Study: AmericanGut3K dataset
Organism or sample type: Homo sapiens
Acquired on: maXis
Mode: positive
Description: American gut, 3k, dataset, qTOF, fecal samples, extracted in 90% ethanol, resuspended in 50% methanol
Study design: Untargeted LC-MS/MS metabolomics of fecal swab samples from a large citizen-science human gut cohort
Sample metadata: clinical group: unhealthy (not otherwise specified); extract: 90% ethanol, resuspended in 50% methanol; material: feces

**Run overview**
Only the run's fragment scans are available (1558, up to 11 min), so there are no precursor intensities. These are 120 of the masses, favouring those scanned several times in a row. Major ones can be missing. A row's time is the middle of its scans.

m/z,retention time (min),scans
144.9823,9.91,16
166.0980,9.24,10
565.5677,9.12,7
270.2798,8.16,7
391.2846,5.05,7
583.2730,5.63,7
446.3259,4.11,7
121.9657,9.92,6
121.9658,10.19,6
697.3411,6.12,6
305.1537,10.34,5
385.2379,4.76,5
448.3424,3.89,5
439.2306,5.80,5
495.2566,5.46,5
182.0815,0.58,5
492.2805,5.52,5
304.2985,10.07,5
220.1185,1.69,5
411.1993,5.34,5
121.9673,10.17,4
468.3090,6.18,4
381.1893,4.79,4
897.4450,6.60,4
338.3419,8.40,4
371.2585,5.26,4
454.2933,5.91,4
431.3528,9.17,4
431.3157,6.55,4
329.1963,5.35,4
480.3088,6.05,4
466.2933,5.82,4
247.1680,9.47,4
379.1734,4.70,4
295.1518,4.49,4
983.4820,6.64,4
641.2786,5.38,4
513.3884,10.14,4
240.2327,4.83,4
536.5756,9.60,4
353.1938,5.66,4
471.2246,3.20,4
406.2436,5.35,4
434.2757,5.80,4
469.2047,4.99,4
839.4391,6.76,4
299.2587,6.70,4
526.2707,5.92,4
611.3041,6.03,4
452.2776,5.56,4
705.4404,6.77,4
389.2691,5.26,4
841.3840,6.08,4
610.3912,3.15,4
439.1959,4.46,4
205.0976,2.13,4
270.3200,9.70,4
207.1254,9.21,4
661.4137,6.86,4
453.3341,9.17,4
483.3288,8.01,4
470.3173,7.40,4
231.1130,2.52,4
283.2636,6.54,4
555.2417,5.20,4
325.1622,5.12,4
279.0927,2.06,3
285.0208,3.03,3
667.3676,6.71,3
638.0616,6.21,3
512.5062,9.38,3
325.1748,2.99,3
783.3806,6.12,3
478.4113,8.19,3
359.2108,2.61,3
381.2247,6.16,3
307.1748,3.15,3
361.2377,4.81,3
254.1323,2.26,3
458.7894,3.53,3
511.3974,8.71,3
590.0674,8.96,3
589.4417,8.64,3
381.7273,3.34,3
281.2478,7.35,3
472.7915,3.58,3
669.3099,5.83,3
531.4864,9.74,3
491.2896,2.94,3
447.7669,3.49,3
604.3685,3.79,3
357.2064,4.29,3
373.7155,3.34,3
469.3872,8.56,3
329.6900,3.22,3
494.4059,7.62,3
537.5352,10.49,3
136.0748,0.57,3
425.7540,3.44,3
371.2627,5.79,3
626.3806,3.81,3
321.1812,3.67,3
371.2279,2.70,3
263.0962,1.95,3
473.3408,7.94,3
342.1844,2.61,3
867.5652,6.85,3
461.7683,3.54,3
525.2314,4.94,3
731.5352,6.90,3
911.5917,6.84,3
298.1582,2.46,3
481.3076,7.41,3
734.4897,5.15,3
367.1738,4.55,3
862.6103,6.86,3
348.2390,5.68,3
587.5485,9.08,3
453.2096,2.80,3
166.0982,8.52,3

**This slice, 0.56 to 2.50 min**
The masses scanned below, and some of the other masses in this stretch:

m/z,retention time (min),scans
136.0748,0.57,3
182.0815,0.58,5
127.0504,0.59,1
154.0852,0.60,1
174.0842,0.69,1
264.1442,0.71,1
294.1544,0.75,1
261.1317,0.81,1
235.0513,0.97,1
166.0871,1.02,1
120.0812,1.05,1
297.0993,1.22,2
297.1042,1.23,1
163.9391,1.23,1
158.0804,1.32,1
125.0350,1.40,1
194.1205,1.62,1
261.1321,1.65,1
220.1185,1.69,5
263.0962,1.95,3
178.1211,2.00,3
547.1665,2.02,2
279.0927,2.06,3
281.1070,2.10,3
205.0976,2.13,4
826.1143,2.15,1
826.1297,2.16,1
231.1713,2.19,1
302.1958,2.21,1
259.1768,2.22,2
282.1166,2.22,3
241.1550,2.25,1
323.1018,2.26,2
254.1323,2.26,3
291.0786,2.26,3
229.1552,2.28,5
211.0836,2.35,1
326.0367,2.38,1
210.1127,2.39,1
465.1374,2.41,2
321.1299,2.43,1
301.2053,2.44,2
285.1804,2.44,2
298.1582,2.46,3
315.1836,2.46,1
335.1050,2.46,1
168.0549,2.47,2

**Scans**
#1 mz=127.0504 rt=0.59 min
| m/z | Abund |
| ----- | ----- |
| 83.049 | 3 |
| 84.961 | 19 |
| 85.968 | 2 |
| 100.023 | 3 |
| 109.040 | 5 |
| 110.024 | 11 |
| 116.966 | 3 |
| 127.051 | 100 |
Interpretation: Ion formula C5H7N2O2+; adduct and structure open. A better scan would help confirm this.

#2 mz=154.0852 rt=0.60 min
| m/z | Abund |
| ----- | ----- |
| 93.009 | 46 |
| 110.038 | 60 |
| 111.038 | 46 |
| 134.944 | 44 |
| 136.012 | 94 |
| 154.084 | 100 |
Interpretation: Ion formula probably C8H12NO2+. This ion alone may not settle the call.

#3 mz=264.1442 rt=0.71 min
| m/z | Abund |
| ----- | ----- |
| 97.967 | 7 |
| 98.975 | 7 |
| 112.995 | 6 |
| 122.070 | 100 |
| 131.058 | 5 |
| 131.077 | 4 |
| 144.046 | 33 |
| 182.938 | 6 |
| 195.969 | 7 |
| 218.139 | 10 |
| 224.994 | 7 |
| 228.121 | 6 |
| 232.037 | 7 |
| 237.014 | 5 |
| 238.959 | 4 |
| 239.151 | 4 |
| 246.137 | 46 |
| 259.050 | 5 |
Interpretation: Ion formula C11H22NO6+; adduct and structure open. A better scan would help confirm this. Some main peaks are unassigned, so the spectrum may be mixed.

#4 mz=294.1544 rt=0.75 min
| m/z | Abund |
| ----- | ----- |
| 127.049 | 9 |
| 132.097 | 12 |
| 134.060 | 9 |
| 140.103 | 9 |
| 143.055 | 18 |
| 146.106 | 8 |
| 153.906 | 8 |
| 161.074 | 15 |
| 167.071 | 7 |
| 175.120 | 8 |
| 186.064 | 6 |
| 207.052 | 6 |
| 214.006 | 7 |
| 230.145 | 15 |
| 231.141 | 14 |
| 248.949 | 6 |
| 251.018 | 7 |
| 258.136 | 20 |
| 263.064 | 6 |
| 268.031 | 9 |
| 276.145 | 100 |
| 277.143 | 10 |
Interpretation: Ion formula C12H24NO7+; adduct and structure open.
Fragment ions:
- 134.060 = C8H8NO+
- 167.071 = C9H11O3+
- 258.136 = C12H20NO5+ (2 H2O lost)
- 276.145 = C12H22NO6+ (H2O lost)

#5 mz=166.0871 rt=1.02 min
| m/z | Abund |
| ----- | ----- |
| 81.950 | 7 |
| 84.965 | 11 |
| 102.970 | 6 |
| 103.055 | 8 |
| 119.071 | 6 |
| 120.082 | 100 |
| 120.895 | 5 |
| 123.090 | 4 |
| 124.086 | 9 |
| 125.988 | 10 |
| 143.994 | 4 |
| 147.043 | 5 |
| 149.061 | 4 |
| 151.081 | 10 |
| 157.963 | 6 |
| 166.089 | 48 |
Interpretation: C9H12NO2+; most likely C9H11NO2 as [M+H]+. No structure assigned.
Fragment ions:
- 103.055 = C8H7+ (CH5NO2 lost)
- 120.082 = C8H10N+ (CH2O2 lost)
- 166.089 = C9H12NO2+ precursor
Candidates, with the chance of each:
- 0.09 Phenylalanine, NC(Cc1ccccc1)C(=O)O as [M+H]+
- 0.05 Cinnamic acid, O=C(O)C=Cc1ccccc1 as [M+NH4]+
- 0.86 something else

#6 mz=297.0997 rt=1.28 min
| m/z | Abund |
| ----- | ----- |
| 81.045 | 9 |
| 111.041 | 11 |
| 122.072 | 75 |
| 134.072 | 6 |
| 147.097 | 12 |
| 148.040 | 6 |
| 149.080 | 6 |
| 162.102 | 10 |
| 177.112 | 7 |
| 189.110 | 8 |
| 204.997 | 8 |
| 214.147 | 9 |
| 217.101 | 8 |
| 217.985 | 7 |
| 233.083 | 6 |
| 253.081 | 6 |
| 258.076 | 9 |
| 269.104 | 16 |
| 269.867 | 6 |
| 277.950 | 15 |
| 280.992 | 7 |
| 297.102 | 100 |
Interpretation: Losses from the precursor: CO to 269.104. Fragments with one fitting formula: 81.045 C4H5N2+. Tentative formulas, best first: C13H18N2O4P+, score 0.18. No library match.

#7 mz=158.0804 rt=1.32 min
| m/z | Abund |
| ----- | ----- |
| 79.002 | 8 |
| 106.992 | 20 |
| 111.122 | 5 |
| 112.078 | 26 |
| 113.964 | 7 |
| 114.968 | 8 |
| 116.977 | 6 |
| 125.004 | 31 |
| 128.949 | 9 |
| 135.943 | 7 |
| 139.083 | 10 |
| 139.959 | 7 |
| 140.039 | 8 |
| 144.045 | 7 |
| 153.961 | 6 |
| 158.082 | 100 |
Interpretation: Ion formula C7H12NO3+; adduct and structure open. A better scan would help confirm this.

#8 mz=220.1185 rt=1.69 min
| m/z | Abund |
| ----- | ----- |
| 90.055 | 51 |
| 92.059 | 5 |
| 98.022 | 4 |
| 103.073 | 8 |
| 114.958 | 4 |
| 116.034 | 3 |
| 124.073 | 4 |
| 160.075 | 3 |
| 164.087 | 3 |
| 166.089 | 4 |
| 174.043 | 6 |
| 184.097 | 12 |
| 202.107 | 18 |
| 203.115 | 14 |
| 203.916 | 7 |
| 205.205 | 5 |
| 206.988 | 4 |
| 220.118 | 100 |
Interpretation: [M+H]+ of C9H17NO5, probably pantothenic acid, CC(C)(CO)C(O)C(=O)NCCC(=O)O. Likely class: Organooxygen compounds. A better scan would help confirm this.
Fragment ions:
- 90.055 = C3H8NO2+
- 116.034 = C4H6NO3+
- 184.097 = C9H14NO3+ (2 H2O lost)
- 202.107 = C9H16NO4+ (H2O lost)
- 220.118 = C9H18NO5+ precursor
Candidates for C9H17NO5 [M+H]+, with the chance of each:
- 0.87 pantothenic acid, CC(C)(CO)C(O)C(=O)NCCC(=O)O
- 0.13 something else

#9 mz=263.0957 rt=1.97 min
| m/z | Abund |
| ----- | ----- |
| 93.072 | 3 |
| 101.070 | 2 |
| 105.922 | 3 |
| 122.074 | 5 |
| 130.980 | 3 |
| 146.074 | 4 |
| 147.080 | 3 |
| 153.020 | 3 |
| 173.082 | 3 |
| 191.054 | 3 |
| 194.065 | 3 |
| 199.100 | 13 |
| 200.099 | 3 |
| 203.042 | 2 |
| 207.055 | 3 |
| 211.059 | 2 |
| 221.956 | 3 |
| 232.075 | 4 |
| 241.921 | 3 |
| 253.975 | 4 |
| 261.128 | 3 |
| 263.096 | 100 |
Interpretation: Ion formula probably C12H15N4OS+.

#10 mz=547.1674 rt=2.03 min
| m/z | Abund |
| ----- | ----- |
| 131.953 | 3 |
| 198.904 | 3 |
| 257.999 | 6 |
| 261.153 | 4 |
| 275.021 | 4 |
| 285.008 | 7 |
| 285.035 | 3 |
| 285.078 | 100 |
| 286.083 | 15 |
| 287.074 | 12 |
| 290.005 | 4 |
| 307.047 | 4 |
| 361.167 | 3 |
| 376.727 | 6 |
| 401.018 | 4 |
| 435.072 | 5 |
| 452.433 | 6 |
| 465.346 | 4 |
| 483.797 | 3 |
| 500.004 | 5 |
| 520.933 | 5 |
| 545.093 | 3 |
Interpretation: [2M+Na]+ of C12H14N4OS: Thiochrome, CC1=C(CCO)SC2=Nc3nc(C)ncc3CN21. This ion alone may not settle the call.

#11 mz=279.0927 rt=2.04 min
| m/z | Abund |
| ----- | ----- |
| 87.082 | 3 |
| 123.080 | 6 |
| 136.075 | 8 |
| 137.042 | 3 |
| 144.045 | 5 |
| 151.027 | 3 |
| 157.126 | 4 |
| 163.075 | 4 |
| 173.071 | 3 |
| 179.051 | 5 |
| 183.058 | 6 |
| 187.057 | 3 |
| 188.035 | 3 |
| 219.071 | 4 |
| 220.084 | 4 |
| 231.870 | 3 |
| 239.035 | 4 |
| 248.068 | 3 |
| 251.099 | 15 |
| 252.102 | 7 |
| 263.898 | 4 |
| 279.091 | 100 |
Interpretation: Losses from the precursor: CO to 251.099, C2H4O2 to 219.071. Fragments with one fitting formula: 87.082 C5H11O+. Formula: undetermined. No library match.

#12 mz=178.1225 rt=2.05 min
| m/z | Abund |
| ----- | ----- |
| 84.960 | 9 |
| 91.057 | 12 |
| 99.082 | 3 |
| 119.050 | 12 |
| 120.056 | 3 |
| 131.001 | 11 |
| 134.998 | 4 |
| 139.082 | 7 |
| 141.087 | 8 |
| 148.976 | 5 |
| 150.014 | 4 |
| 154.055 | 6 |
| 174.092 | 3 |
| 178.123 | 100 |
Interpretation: Ion formula probably C11H16NO+.

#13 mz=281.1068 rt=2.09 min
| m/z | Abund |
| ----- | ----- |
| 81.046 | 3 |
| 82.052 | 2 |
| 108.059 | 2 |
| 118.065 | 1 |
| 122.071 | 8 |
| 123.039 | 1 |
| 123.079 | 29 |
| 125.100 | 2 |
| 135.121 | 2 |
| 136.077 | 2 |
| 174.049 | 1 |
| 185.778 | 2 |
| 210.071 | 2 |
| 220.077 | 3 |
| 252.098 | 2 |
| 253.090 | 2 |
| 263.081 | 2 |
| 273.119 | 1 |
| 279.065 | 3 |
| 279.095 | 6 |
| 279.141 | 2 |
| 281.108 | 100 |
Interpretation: [M+H]+ of C12H16N4O2S, probably Cc1ncc(Cn2c(C)c(CCO)sc2=O)c(N)n1.
Fragment ions:
- 81.046 = C4H5N2+
- 118.065 = C8H8N+
- 122.071 = C6H8N3+
- 123.079 = C6H9N3+•
- 136.077 = C8H10NO+
- 210.071 = C9H12N3OS+ (C3H5NO lost)
- 281.108 = C12H17N4O2S+ precursor
Candidates for C12H16N4O2S [M+H]+, with the chance of each:
- 0.70 Cc1ncc(Cn2c(C)c(CCO)sc2=O)c(N)n1
- 0.30 something else

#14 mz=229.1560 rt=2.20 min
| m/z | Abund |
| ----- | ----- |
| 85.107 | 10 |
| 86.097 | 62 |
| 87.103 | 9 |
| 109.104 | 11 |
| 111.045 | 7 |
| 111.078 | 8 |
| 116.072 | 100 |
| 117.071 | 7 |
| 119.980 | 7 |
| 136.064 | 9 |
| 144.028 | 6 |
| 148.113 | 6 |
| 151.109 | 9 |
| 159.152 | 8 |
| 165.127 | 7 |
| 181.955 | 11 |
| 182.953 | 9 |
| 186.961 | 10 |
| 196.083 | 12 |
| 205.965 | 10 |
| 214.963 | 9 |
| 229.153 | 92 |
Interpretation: Fragments with one fitting formula: 111.045 C6H7O2+, 86.097 C5H12N+. Possible markers: 86.097 (leucine or isoleucine immonium). Formula: undetermined. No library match.

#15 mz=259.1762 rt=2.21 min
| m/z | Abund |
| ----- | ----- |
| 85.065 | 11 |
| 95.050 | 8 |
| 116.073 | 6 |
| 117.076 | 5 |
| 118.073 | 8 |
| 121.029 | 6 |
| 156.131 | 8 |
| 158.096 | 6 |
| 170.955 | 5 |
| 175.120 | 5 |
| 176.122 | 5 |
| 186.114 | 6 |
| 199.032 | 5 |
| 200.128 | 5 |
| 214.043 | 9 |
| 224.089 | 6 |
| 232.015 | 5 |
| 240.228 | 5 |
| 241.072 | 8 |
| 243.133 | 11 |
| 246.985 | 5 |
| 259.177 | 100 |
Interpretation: Ion formula C11H23N4O3+; adduct and structure open. A better scan would help confirm this.

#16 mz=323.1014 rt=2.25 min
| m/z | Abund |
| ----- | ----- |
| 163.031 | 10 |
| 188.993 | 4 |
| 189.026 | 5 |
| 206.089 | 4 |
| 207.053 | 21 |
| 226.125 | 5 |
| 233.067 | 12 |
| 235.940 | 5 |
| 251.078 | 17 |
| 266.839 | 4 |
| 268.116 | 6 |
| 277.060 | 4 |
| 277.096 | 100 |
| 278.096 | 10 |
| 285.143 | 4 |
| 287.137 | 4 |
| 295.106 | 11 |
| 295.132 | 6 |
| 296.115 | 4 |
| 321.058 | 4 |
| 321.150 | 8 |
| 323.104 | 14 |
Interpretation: Tentatively CC(C)(C)c1onc(OCP(=O)(O)O)c1CC(N)C(=O)O (C11H19N2O7P, [M+H]+). A better scan would help confirm this.
Fragment ions:
- 207.053 = C6H12N2O4P+
- 251.078 = C8H16N2O5P+ (C3H4O2 lost)
- 277.060 = C9H14N2O6P+ (C2H6O lost)
- 277.096 = C10H18N2O5P+ (CH2O2 lost)
- 295.106 = C10H20N2O6P+ (CO lost)
- 323.104 = C11H20N2O7P+ precursor
Candidates for C11H19N2O7P [M+H]+, with the chance of each:
- 0.64 CC(C)(C)c1onc(OCP(=O)(O)O)c1CC(N)C(=O)O
- 0.36 something else

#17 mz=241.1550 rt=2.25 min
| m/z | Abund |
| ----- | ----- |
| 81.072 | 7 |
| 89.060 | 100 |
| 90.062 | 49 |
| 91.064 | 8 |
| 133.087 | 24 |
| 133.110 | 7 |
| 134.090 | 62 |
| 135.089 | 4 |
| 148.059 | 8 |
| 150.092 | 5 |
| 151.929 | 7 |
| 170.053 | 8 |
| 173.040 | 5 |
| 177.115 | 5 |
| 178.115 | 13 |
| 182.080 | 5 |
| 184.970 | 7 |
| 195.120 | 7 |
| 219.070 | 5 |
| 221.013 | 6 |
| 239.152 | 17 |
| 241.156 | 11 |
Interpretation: Fragments with one fitting formula: 150.092 C9H12NO+, 133.087 C6H13O3+, 89.060 C4H9O2+. Possible markers: 133.087 (polyethylene glycol unit), 89.060 (polyethylene glycol unit). Formula: undetermined. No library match.

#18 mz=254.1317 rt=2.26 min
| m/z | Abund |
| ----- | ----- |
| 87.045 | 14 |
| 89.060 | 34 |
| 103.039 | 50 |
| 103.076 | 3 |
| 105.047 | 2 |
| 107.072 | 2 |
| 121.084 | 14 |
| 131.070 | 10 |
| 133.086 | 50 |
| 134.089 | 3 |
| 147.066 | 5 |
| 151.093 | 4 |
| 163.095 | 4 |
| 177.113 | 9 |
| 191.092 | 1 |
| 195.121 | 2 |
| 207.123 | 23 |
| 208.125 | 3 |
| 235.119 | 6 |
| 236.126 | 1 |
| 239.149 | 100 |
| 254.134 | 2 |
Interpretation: Formula: undetermined. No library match.

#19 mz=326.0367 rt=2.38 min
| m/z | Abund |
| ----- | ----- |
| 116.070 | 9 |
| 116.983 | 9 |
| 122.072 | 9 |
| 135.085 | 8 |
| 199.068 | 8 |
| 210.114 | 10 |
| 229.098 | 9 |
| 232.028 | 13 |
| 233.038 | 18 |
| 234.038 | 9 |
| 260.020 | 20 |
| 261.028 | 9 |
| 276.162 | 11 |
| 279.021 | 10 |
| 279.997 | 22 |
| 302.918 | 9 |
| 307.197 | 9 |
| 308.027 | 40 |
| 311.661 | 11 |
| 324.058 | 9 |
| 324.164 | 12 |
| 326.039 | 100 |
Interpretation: Ion formula probably C11H12N5O3S2+. A better scan would help confirm this.

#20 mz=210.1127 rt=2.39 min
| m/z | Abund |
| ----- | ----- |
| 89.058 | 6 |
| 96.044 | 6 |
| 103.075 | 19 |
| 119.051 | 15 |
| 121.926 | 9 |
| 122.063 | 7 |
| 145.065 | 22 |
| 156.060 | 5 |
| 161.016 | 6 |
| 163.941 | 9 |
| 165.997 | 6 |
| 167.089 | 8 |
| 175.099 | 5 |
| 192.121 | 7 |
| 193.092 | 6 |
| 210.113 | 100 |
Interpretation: Ion formula C11H16NO3+; adduct and structure open.

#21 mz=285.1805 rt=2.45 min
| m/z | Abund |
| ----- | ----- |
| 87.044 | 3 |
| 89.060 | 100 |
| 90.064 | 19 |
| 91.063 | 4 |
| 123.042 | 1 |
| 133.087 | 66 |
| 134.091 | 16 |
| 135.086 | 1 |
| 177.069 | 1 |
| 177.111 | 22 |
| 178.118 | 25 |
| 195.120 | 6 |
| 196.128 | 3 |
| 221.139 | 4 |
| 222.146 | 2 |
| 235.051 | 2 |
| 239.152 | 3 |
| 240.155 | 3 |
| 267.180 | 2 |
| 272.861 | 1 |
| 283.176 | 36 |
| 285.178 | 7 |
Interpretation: Ion formula C14H25N2O4+; adduct and structure open. This ion alone may not settle the call.

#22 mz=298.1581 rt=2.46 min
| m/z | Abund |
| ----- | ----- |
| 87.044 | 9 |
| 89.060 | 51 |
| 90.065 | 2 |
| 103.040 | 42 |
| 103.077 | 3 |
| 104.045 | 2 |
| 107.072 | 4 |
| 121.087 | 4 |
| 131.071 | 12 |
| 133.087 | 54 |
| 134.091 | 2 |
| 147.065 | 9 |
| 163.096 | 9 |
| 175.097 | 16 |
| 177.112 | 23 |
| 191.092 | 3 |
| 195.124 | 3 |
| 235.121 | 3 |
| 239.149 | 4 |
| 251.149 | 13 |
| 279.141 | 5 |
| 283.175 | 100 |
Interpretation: Fragments with one fitting formula: 89.060 C4H9O2+, 87.044 C4H7O2+. Possible markers: 89.060 (polyethylene glycol unit). Formula: undetermined. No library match.

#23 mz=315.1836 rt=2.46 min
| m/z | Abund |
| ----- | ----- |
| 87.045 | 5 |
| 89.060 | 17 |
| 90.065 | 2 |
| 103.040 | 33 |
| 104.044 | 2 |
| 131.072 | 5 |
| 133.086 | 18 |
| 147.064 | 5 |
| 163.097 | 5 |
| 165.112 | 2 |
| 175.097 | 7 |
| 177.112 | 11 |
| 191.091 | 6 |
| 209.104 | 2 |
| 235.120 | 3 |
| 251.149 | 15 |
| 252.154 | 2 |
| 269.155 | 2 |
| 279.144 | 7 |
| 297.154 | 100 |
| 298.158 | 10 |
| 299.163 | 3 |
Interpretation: Likely magnesium adduct ion: MgC15H31O3S+.

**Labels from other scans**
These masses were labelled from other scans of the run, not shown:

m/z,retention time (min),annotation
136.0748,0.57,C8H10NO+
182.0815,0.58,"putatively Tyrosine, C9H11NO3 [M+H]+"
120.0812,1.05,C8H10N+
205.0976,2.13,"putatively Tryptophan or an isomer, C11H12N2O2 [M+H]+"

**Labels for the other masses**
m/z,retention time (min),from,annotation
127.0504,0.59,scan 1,probably C5H7N2O2+
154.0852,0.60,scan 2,tentatively C8H12NO2+
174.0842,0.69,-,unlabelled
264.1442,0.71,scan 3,probably C11H22NO6+ (the spectrum may be mixed)
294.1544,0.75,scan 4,C12H24NO7+
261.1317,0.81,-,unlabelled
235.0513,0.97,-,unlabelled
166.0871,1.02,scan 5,probably C9H11NO2 [M+H]+
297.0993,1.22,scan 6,unlabelled
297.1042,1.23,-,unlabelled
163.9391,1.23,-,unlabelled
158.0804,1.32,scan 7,probably C7H12NO3+
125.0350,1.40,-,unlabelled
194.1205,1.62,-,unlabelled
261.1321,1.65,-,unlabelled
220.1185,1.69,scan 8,"likely pantothenic acid, C9H17NO5 [M+H]+"
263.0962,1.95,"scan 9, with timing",probably [M+H]+ of the molecule that gives 547.1665 (likely Thiochrome)
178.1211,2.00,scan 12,tentatively C11H16NO+
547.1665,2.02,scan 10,"likely Thiochrome, C12H14N4OS [2M+Na]+"
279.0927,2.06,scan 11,unlabelled
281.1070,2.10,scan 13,"likely Cc1ncc(Cn2c(C)c(CCO)sc2=O)c(N)n1, C12H16N4O2S [M+H]+"
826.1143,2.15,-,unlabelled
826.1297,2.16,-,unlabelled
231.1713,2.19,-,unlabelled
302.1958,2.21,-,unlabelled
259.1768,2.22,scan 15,probably C11H23N4O3+
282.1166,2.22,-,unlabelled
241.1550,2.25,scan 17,unlabelled
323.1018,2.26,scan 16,"tentatively CC(C)(C)c1onc(OCP(=O)(O)O)c1CC(N)C(=O)O, C11H19N2O7P [M+H]+"
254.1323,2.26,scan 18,unlabelled
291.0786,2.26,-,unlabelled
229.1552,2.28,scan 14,unlabelled
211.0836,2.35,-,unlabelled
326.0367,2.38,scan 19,tentatively C11H12N5O3S2+
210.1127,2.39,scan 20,probably C11H16NO3+
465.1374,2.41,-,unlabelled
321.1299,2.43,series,"probably an ethoxylated polymer, one of a series with steps of C2H4O"
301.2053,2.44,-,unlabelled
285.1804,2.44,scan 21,probably C14H25N2O4+
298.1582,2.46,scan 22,unlabelled
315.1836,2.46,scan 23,probably a magnesium adduct ion
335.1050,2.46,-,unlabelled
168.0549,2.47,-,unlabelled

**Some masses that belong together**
- At 2.02 min, 2 masses probably come from one molecule, likely Thiochrome (C12H14N4OS): 547.1665 [2M+Na]+ and 263.0962 [M+H]+.